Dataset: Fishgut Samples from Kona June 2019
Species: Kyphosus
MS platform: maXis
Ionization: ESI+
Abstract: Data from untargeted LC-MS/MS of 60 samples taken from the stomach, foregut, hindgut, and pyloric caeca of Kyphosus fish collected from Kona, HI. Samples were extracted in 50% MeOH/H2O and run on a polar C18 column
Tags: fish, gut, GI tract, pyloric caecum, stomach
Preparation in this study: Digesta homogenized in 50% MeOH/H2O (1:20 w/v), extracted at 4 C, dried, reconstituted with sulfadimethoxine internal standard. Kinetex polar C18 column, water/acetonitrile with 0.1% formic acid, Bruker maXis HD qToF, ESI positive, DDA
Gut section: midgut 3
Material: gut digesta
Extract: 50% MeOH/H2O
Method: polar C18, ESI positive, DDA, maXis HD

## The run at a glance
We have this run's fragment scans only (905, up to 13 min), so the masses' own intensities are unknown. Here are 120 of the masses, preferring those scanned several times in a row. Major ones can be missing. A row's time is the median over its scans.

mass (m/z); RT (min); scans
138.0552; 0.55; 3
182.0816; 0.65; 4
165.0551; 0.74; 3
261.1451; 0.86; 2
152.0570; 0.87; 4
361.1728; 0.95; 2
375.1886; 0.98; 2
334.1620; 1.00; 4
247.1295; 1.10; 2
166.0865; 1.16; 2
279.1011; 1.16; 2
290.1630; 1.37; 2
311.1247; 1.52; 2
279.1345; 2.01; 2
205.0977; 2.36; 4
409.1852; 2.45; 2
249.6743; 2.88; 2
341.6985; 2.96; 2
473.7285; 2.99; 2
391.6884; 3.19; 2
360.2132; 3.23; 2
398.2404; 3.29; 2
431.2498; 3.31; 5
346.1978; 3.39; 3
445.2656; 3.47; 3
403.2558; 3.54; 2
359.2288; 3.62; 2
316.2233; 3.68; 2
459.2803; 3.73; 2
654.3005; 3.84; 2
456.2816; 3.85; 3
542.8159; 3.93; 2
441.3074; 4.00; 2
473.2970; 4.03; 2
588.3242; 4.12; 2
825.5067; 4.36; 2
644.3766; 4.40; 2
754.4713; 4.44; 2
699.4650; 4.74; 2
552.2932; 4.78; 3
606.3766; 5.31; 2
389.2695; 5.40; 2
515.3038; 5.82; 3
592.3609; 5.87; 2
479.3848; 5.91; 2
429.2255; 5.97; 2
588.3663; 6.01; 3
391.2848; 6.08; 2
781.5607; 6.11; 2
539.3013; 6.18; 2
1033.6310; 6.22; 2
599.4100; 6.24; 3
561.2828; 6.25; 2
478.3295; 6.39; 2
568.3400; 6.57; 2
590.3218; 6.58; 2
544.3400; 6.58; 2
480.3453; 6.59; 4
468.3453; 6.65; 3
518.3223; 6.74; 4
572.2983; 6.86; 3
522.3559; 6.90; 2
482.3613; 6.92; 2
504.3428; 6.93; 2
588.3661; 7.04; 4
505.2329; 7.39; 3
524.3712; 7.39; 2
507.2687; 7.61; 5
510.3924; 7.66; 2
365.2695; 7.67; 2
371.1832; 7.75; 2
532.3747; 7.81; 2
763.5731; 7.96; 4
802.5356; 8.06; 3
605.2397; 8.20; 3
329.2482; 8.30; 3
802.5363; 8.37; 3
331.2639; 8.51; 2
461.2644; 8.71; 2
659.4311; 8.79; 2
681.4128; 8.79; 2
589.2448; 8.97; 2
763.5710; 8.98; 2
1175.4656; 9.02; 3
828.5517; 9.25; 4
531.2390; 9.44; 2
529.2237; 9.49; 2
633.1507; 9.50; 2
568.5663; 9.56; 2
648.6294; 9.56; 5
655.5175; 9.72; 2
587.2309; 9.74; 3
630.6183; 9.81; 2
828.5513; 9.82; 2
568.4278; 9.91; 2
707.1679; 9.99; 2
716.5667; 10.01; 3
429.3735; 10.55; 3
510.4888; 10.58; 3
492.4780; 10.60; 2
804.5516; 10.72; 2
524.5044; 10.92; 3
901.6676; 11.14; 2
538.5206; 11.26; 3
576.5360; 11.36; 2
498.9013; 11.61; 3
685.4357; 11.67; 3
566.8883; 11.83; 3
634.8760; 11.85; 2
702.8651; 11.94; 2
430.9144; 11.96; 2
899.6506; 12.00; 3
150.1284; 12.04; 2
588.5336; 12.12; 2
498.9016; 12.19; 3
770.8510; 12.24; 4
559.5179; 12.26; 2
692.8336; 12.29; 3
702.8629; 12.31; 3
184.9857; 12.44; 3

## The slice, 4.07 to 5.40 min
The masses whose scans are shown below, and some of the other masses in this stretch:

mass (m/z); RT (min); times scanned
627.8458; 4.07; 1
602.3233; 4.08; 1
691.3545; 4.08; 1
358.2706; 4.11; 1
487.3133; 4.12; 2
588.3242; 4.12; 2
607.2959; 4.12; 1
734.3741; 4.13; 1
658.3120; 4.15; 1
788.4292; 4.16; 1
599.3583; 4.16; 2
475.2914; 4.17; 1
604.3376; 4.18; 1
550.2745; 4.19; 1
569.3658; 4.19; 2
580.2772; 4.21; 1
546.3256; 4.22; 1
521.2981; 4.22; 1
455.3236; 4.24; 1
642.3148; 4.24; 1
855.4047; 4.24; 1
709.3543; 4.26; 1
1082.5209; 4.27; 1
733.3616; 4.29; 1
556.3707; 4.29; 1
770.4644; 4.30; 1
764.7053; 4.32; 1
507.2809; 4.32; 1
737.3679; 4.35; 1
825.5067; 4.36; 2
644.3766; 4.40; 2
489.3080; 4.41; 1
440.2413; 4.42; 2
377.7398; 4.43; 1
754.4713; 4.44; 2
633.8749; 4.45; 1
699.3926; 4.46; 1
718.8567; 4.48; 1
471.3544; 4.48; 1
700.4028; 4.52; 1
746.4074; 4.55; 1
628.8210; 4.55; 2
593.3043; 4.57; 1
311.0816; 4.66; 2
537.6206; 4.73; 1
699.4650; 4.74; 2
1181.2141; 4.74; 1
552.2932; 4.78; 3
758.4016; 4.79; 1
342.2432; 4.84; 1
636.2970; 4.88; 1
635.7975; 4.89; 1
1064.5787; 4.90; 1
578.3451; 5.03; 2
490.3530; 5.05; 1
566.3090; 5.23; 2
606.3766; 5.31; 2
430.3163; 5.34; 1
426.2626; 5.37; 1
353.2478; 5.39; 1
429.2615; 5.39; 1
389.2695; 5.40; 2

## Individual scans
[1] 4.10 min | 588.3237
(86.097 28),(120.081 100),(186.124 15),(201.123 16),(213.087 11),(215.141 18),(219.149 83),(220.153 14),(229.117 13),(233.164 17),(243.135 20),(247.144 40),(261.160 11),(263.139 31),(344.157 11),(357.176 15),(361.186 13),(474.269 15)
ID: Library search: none. No formula scored well. Low-mass fragments fit 120.081 C8H10N+, 86.097 C5H12N+. Often a marker: 120.081 (phenylalanine immonium), 86.097 (leucine or isoleucine immonium); isomers are possible.

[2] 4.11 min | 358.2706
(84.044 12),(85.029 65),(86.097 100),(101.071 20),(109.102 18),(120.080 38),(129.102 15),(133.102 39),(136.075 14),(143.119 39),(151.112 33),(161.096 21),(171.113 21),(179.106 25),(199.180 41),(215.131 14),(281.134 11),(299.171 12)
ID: Ion C18H36N3O4+, likely [M+H]+ of C18H35N3O4; structure open. A better scan would help confirm this. Estimated probability 0.92.
Chance of each structure for C18H35N3O4 [M+H]+:
- Leu-leu-leu, CC(C)CC(N)C(=O)NC(CC(C)C)C(=O)NC(CC(C)C)C(=O)O: 0.12
- Leu-Leu-Ile, CCC(C)C(NC(=O)C(CC(C)C)NC(=O)C(N)CC(C)C)C(=O)O: 0.03
- Ile-Ile-Ile, CCC(C)C(N)C(=O)NC(C(=O)NC(C(=O)O)C(C)CC)C(C)CC: 0.03
- other: 0.82
Peak assignments:
- 179.106 C11H15O2+
- 171.113 C8H15N2O2+
- 161.096 C11H13O+
- 151.112 C10H15O+
- 143.119 C7H15N2O+
- 133.102 C10H13+
- 129.102 C6H13N2O+
- 120.080 C8H10N+
- 109.102 C8H13+
- 101.071 C4H9N2O+
- 86.097 C5H12N+
- 85.029 C4H5O2+
- 84.044 C4H6NO+

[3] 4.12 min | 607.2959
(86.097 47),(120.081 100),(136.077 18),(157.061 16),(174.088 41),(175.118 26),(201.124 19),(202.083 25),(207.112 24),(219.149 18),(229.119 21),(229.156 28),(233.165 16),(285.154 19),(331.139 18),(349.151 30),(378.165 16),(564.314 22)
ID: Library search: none. No formula scored well. Low-mass fragments fit 174.088 C6H12N3O3+, 157.061 C6H9N2O3+, 136.077 C8H10NO+, 120.081 C8H10N+, 86.097 C5H12N+. Often a marker: 136.077 (tyrosine immonium), 120.081 (phenylalanine immonium); isomers are possible.

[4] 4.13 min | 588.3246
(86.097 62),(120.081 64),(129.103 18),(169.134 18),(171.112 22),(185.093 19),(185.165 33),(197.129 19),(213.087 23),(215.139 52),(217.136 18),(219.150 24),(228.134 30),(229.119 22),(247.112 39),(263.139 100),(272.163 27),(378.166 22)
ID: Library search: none. No formula scored well. Low-mass fragments fit 129.103 C6H13N2O+, 120.081 C8H10N+, 86.097 C5H12N+. Often a marker: 120.081 (phenylalanine immonium), 86.097 (leucine or isoleucine immonium); isomers are possible.

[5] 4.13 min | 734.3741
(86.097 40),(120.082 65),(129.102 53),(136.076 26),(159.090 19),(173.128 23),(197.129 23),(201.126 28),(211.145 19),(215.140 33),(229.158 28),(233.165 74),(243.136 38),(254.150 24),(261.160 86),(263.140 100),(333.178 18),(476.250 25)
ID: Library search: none. No formula scored well. Low-mass fragments fit 120.082 C8H10N+, 86.097 C5H12N+. Often a marker: 120.082 (phenylalanine immonium), 86.097 (leucine or isoleucine immonium); isomers are possible.

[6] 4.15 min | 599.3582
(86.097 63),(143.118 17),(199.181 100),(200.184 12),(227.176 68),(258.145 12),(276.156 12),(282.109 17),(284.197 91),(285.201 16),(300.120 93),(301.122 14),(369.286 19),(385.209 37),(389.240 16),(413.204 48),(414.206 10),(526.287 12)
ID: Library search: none. No formula scored well. Low-mass fragments fit 86.097 C5H12N+. Often a marker: 86.097 (leucine or isoleucine immonium); isomers are possible.

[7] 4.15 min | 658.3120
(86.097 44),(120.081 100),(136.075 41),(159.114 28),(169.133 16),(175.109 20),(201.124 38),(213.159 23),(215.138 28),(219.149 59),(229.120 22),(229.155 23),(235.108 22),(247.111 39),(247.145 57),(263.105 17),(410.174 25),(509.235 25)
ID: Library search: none. No formula scored well. Low-mass fragments fit 120.081 C8H10N+, 86.097 C5H12N+. Often a marker: 120.081 (phenylalanine immonium), 86.097 (leucine or isoleucine immonium); isomers are possible.

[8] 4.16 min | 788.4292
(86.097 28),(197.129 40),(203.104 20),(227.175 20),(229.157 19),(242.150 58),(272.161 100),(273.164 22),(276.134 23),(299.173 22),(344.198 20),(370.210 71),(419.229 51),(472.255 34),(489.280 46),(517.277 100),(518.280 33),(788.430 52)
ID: Ion formula probably C37H58N9O10+. Estimated probability 0.53.
Peak assignments:
- 788.430 C37H58N9O10+ (precursor)
- 344.198 C19H26N3O3+
- 272.161 C12H22N3O4+
- 242.150 C11H20N3O3+
- 229.157 C14H19N3+•
- 227.175 C12H23N2O2+
- 197.129 C10H17N2O2+
- 86.097 C5H12N+

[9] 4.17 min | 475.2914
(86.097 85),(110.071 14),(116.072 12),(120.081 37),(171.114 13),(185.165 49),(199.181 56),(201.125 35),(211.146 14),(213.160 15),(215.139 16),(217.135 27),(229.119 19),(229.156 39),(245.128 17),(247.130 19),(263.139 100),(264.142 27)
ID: Ion formula probably C25H39N4O5+. Estimated probability 0.68.
Peak assignments:
- 263.139 C14H19N2O3+
- 247.130 C10H19N2O5+
- 245.128 C14H17N2O2+
- 229.156 C11H21N2O3+
- 229.119 C10H17N2O4+
- 217.135 C13H17N2O+
- 215.139 C10H19N2O3+
- 213.160 C11H21N2O2+
- 199.181 C11H23N2O+
- 185.165 C10H21N2O+
- 120.081 C8H10N+
- 116.072 C5H10NO2+
- 110.071 C5H8N3+
- 86.097 C5H12N+

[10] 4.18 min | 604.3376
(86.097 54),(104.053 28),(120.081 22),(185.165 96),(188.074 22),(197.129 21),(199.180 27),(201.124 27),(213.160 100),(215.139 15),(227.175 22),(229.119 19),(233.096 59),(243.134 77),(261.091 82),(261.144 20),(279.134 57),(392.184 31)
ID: Ion C27H50N5O8S+, likely [M+H]+ of C27H49N5O8S; structure open. Estimated probability 0.82.
Peak assignments:
- 392.184 C11H30N5O8S+
- 279.134 C14H19N2O4+
- 261.144 C11H21N2O5+
- 243.134 C11H19N2O4+
- 229.119 C10H17N2O4+
- 227.175 C12H23N2O2+
- 215.139 C10H19N2O3+
- 213.160 C11H21N2O2+
- 201.124 C9H17N2O3+
- 199.180 C11H23N2O+
- 197.129 C10H17N2O2+
- 188.074 C8H14NO2S+
- 185.165 C10H21N2O+
- 120.081 C8H10N+
- 104.053 C4H10NS+
- 86.097 C5H12N+

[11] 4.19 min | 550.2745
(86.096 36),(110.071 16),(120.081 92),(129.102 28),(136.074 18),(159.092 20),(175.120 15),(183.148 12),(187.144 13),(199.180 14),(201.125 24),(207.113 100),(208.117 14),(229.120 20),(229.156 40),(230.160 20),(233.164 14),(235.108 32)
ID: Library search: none. No formula scored well. Low-mass fragments fit 159.092 C10H11N2+, 120.081 C8H10N+, 110.071 C5H8N3+, 86.096 C5H12N+. Often a marker: 159.092 (tryptophan immonium), 120.081 (phenylalanine immonium), 110.071 (histidine immonium); isomers are possible.

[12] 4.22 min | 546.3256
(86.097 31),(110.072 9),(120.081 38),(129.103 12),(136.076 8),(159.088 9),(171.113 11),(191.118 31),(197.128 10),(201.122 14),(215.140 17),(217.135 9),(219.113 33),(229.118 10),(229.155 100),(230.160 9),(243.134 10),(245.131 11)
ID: Ion C28H44N5O6+, likely [M+H]+ of C28H43N5O6; structure open. Estimated probability 0.83. Class: Polypeptides.
Peak assignments:
- 243.134 C11H19N2O4+
- 229.155 C11H21N2O3+
- 229.118 C10H17N2O4+
- 219.113 C12H15N2O2+
- 217.135 C13H17N2O+
- 215.140 C10H19N2O3+
- 191.118 C11H15N2O+
- 171.113 C8H15N2O2+
- 159.088 C5H11N4O2+
- 136.076 C8H10NO+
- 129.103 C6H13N2O+
- 120.081 C8H10N+
- 110.072 C5H8N3+
- 86.097 C5H12N+

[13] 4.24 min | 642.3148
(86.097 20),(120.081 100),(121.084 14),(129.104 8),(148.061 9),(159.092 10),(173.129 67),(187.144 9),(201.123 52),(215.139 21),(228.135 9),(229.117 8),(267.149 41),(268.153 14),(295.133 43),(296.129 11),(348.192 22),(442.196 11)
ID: Ion C32H44N5O9+, likely [M+H]+ of C32H43N5O9; structure open. Estimated probability 0.71.
Chance of each structure for C32H43N5O9 [M+H]+:
- CC(C)C(N)C(=O)NC(CCC(=O)O)C(=O)NC(Cc1ccccc1)C(=O)NC(Cc1ccccc1)C(=O)NC(C(=O)O)C(C)O: 0.18
- CCC(C)C(NC(=O)C(CC(=O)O)NC(=O)C(Cc1ccccc1)NC(=O)C(N)Cc1ccccc1)C(=O)NC(C(=O)O)C(C)O (in silico): 0.04
- CC(C)CC(NC(=O)C(Cc1ccccc1)NC(=O)C(C)NC(=O)C(N)Cc1ccc(O)cc1)C(=O)NC(CCC(=O)O)C(=O)O: 0.04
- other: 0.74
Peak assignments:
- 348.192 C18H26N3O4+
- 296.129 C18H18NO3+
- 295.133 C19H19O3+
- 267.149 C17H19N2O+
- 228.135 C10H18N3O3+
- 215.139 C10H19N2O3+
- 201.123 C9H17N2O3+
- 187.144 C9H19N2O2+
- 173.129 C8H17N2O2+
- 159.092 C10H11N2+
- 120.081 C8H10N+
- 86.097 C5H12N+

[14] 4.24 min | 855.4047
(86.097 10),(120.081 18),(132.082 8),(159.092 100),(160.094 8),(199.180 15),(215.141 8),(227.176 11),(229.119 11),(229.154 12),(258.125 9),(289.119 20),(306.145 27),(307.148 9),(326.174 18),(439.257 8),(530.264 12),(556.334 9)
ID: Ion formula probably C44H55N8O10+. Estimated probability 0.53.
Peak assignments:
- 306.145 C15H20N3O4+
- 258.125 C14H16N3O2+
- 227.176 C12H23N2O2+
- 199.180 C11H23N2O+
- 159.092 C10H11N2+
- 132.082 C9H10N+
- 120.081 C8H10N+
- 86.097 C5H12N+

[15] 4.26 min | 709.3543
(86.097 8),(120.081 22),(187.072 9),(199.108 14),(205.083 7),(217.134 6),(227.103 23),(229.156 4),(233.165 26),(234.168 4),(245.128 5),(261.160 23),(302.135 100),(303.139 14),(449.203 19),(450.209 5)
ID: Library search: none. No formula scored well. Low-mass fragments fit 120.081 C8H10N+, 86.097 C5H12N+. Often a marker: 120.081 (phenylalanine immonium); isomers are possible.

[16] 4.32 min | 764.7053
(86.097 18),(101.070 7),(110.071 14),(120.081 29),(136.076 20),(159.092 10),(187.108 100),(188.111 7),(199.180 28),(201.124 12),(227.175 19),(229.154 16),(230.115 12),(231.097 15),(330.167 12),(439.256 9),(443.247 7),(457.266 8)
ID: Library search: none. No formula scored well. Low-mass fragments fit 159.092 C10H11N2+, 120.081 C8H10N+, 110.071 C5H8N3+, 101.070 C4H9N2O+, 86.097 C5H12N+. Often a marker: 120.081 (phenylalanine immonium), 86.097 (leucine or isoleucine immonium); isomers are possible.

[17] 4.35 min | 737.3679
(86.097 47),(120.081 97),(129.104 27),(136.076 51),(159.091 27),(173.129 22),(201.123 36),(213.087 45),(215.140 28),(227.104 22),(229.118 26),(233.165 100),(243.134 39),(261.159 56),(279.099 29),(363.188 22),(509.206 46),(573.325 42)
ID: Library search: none. No formula scored well. Low-mass fragments fit 159.091 C10H11N2+, 136.076 C8H10NO+, 120.081 C8H10N+, 86.097 C5H12N+. Often a marker: 159.091 (tryptophan immonium), 136.076 (tyrosine immonium), 120.081 (phenylalanine immonium); isomers are possible.

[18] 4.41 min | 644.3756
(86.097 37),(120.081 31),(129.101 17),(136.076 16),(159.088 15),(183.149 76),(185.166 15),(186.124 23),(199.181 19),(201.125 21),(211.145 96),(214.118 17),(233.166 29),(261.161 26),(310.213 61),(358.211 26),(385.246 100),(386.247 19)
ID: Ion formula probably C32H50N7O7+. A better scan would help confirm this. Estimated probability 0.78.
Peak assignments:
- 385.246 C18H33N4O5+
- 310.213 C16H28N3O3+
- 261.161 C15H21N2O2+
- 233.166 C14H21N2O+
- 214.118 C9H16N3O3+
- 211.145 C11H19N2O2+
- 201.125 C9H17N2O3+
- 199.181 C11H23N2O+
- 186.124 C8H16N3O2+
- 185.166 C10H21N2O+
- 183.149 C10H19N2O+
- 159.088 C5H11N4O2+
- 136.076 C8H10NO+
- 120.081 C8H10N+
- 86.097 C5H12N+

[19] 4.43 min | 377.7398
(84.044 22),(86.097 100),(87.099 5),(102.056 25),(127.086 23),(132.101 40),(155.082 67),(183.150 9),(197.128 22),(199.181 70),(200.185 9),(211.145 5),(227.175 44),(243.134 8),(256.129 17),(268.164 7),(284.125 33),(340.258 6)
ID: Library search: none. No formula scored well. Low-mass fragments fit 102.056 C4H8NO2+, 86.097 C5H12N+, 84.044 C4H6NO+. Often a marker: 86.097 (leucine or isoleucine immonium), 84.044 (glutamate or glutamine fragment); isomers are possible.

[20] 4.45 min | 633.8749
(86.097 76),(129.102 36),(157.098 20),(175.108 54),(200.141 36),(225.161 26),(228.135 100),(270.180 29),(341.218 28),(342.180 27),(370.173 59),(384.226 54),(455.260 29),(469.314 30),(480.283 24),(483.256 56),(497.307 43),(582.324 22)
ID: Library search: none. No formula scored well. Low-mass fragments fit 157.098 C7H13N2O2+, 129.102 C6H13N2O+, 86.097 C5H12N+. Often a marker: 86.097 (leucine or isoleucine immonium); isomers are possible.

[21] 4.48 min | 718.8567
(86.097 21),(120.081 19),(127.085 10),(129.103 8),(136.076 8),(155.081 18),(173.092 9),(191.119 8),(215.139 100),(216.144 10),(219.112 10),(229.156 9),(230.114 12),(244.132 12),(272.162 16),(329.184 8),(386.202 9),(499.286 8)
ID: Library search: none. No formula scored well. Low-mass fragments fit 173.092 C7H13N2O3+, 136.076 C8H10NO+, 129.103 C6H13N2O+, 120.081 C8H10N+, 86.097 C5H12N+. Often a marker: 120.081 (phenylalanine immonium), 86.097 (leucine or isoleucine immonium); isomers are possible.

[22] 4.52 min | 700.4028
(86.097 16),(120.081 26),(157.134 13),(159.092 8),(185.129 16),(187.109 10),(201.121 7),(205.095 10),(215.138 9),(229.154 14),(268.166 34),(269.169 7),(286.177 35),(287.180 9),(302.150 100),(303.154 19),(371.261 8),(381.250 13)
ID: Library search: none. No formula scored well. Low-mass fragments fit 159.092 C10H11N2+, 157.134 C8H17N2O+, 120.081 C8H10N+, 86.097 C5H12N+. Often a marker: 120.081 (phenylalanine immonium), 86.097 (leucine or isoleucine immonium); isomers are possible.

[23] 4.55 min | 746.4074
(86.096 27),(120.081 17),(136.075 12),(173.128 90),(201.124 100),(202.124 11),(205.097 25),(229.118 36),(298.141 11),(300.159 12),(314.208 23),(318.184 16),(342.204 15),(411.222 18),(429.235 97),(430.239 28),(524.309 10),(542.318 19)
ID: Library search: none. No formula scored well. Low-mass fragments fit 120.081 C8H10N+, 86.096 C5H12N+. Often a marker: 120.081 (phenylalanine immonium); isomers are possible.

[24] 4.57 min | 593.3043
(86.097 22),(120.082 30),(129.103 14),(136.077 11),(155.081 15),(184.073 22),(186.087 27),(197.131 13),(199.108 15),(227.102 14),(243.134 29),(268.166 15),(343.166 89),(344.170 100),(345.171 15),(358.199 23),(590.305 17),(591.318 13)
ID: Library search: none. No formula scored well. Low-mass fragments fit 129.103 C6H13N2O+, 120.082 C8H10N+, 86.097 C5H12N+. Often a marker: 120.082 (phenylalanine immonium); isomers are possible.

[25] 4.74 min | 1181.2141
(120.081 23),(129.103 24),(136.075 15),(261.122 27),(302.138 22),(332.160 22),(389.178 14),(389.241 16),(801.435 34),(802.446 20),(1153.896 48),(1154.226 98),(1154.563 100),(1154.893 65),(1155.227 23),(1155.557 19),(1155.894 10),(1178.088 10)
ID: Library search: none. No formula scored well. Low-mass fragments fit 129.103 C6H13N2O+, 120.081 C8H10N+. Often a marker: 120.081 (phenylalanine immonium); isomers are possible.

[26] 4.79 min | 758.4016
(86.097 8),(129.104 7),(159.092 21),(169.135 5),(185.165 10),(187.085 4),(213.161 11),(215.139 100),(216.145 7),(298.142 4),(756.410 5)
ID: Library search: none. No formula scored well. Low-mass fragments fit 159.092 C10H11N2+, 86.097 C5H12N+. Often a marker: 159.092 (tryptophan immonium); isomers are possible.

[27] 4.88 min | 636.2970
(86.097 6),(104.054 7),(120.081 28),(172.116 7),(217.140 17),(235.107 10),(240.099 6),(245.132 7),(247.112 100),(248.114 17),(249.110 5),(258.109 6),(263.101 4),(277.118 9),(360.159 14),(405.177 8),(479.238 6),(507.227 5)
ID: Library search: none. No formula scored well. Low-mass fragments fit 120.081 C8H10N+, 86.097 C5H12N+. Often a marker: 120.081 (phenylalanine immonium); isomers are possible.

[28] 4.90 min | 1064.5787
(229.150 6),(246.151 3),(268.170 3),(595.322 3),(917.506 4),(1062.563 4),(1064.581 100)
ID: Ion formula probably C53H87NNaO19+.

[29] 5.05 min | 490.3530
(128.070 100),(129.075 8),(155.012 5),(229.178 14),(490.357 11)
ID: Ion formula probably C29H48NO5+. Estimated probability 0.66.
Peak assignments:
- 490.357 C29H48NO5+ (precursor)
- 128.070 C6H10NO2+

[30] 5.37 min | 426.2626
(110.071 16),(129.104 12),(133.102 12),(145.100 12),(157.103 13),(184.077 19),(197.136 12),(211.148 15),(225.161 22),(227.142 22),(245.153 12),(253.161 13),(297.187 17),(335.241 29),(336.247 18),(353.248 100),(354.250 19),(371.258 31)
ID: Likely the lipid LPC 11:0 (C19H40NO7P, [M+H]+). A better scan would help confirm this. Estimated probability 0.73.
Peak assignments:
- 371.258 C17H40O6P+ (C2HNO lost)
- 353.248 C17H38O5P+ (C2H3NO2 lost)
- 245.153 C16H21O2+
- 227.142 C16H19O+
- 225.161 C10H26O3P+
- 211.148 C16H19+
- 184.077 C12H10NO+
- 133.102 C10H13+

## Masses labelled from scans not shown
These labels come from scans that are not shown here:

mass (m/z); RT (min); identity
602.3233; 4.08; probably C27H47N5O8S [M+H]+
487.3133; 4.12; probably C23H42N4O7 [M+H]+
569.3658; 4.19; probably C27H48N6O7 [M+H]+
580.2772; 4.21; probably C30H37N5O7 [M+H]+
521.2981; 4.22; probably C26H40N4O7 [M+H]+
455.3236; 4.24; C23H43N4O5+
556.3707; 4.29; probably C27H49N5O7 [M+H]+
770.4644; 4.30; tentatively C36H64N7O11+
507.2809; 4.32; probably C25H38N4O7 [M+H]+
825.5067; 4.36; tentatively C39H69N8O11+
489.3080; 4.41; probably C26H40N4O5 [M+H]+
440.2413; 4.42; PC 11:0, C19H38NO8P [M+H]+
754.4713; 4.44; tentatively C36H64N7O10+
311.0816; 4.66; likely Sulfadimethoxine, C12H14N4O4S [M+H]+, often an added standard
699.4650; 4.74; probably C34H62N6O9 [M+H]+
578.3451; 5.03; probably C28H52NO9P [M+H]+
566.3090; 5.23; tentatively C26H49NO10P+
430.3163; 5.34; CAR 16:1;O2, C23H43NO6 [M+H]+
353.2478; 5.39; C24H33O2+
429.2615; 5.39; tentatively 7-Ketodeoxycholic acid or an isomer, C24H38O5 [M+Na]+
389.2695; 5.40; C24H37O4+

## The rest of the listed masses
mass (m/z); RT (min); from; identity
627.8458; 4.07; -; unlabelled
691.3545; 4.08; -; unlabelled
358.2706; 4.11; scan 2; probably C18H35N3O4 [M+H]+
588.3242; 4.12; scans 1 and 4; unlabelled
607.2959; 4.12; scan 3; unlabelled
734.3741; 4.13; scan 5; unlabelled
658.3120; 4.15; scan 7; unlabelled
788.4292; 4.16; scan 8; tentatively C37H58N9O10+
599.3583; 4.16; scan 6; unlabelled
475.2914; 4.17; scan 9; tentatively C25H39N4O5+
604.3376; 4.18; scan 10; probably C27H49N5O8S [M+H]+
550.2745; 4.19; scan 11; unlabelled
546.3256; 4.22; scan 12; probably C28H43N5O6 [M+H]+
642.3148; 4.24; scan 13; probably C32H43N5O9 [M+H]+
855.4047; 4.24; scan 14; tentatively C44H55N8O10+
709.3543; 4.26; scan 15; unlabelled
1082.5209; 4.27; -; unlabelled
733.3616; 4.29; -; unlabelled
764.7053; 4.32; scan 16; unlabelled
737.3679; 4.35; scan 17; unlabelled
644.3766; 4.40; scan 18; tentatively C32H50N7O7+
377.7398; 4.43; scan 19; unlabelled
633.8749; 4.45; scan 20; unlabelled
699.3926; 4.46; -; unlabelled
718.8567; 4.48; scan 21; unlabelled
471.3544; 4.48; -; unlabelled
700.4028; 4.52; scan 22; unlabelled
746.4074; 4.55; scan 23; unlabelled
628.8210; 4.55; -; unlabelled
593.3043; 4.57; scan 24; unlabelled
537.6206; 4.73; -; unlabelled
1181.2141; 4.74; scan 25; unlabelled
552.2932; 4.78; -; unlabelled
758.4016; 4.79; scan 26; unlabelled
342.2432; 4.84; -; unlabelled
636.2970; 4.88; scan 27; unlabelled
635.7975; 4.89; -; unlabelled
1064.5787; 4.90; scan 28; tentatively C53H87NNaO19+
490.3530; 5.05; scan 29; tentatively C29H48NO5+
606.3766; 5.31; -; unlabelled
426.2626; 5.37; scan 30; likely LPC 11:0, C19H40NO7P [M+H]+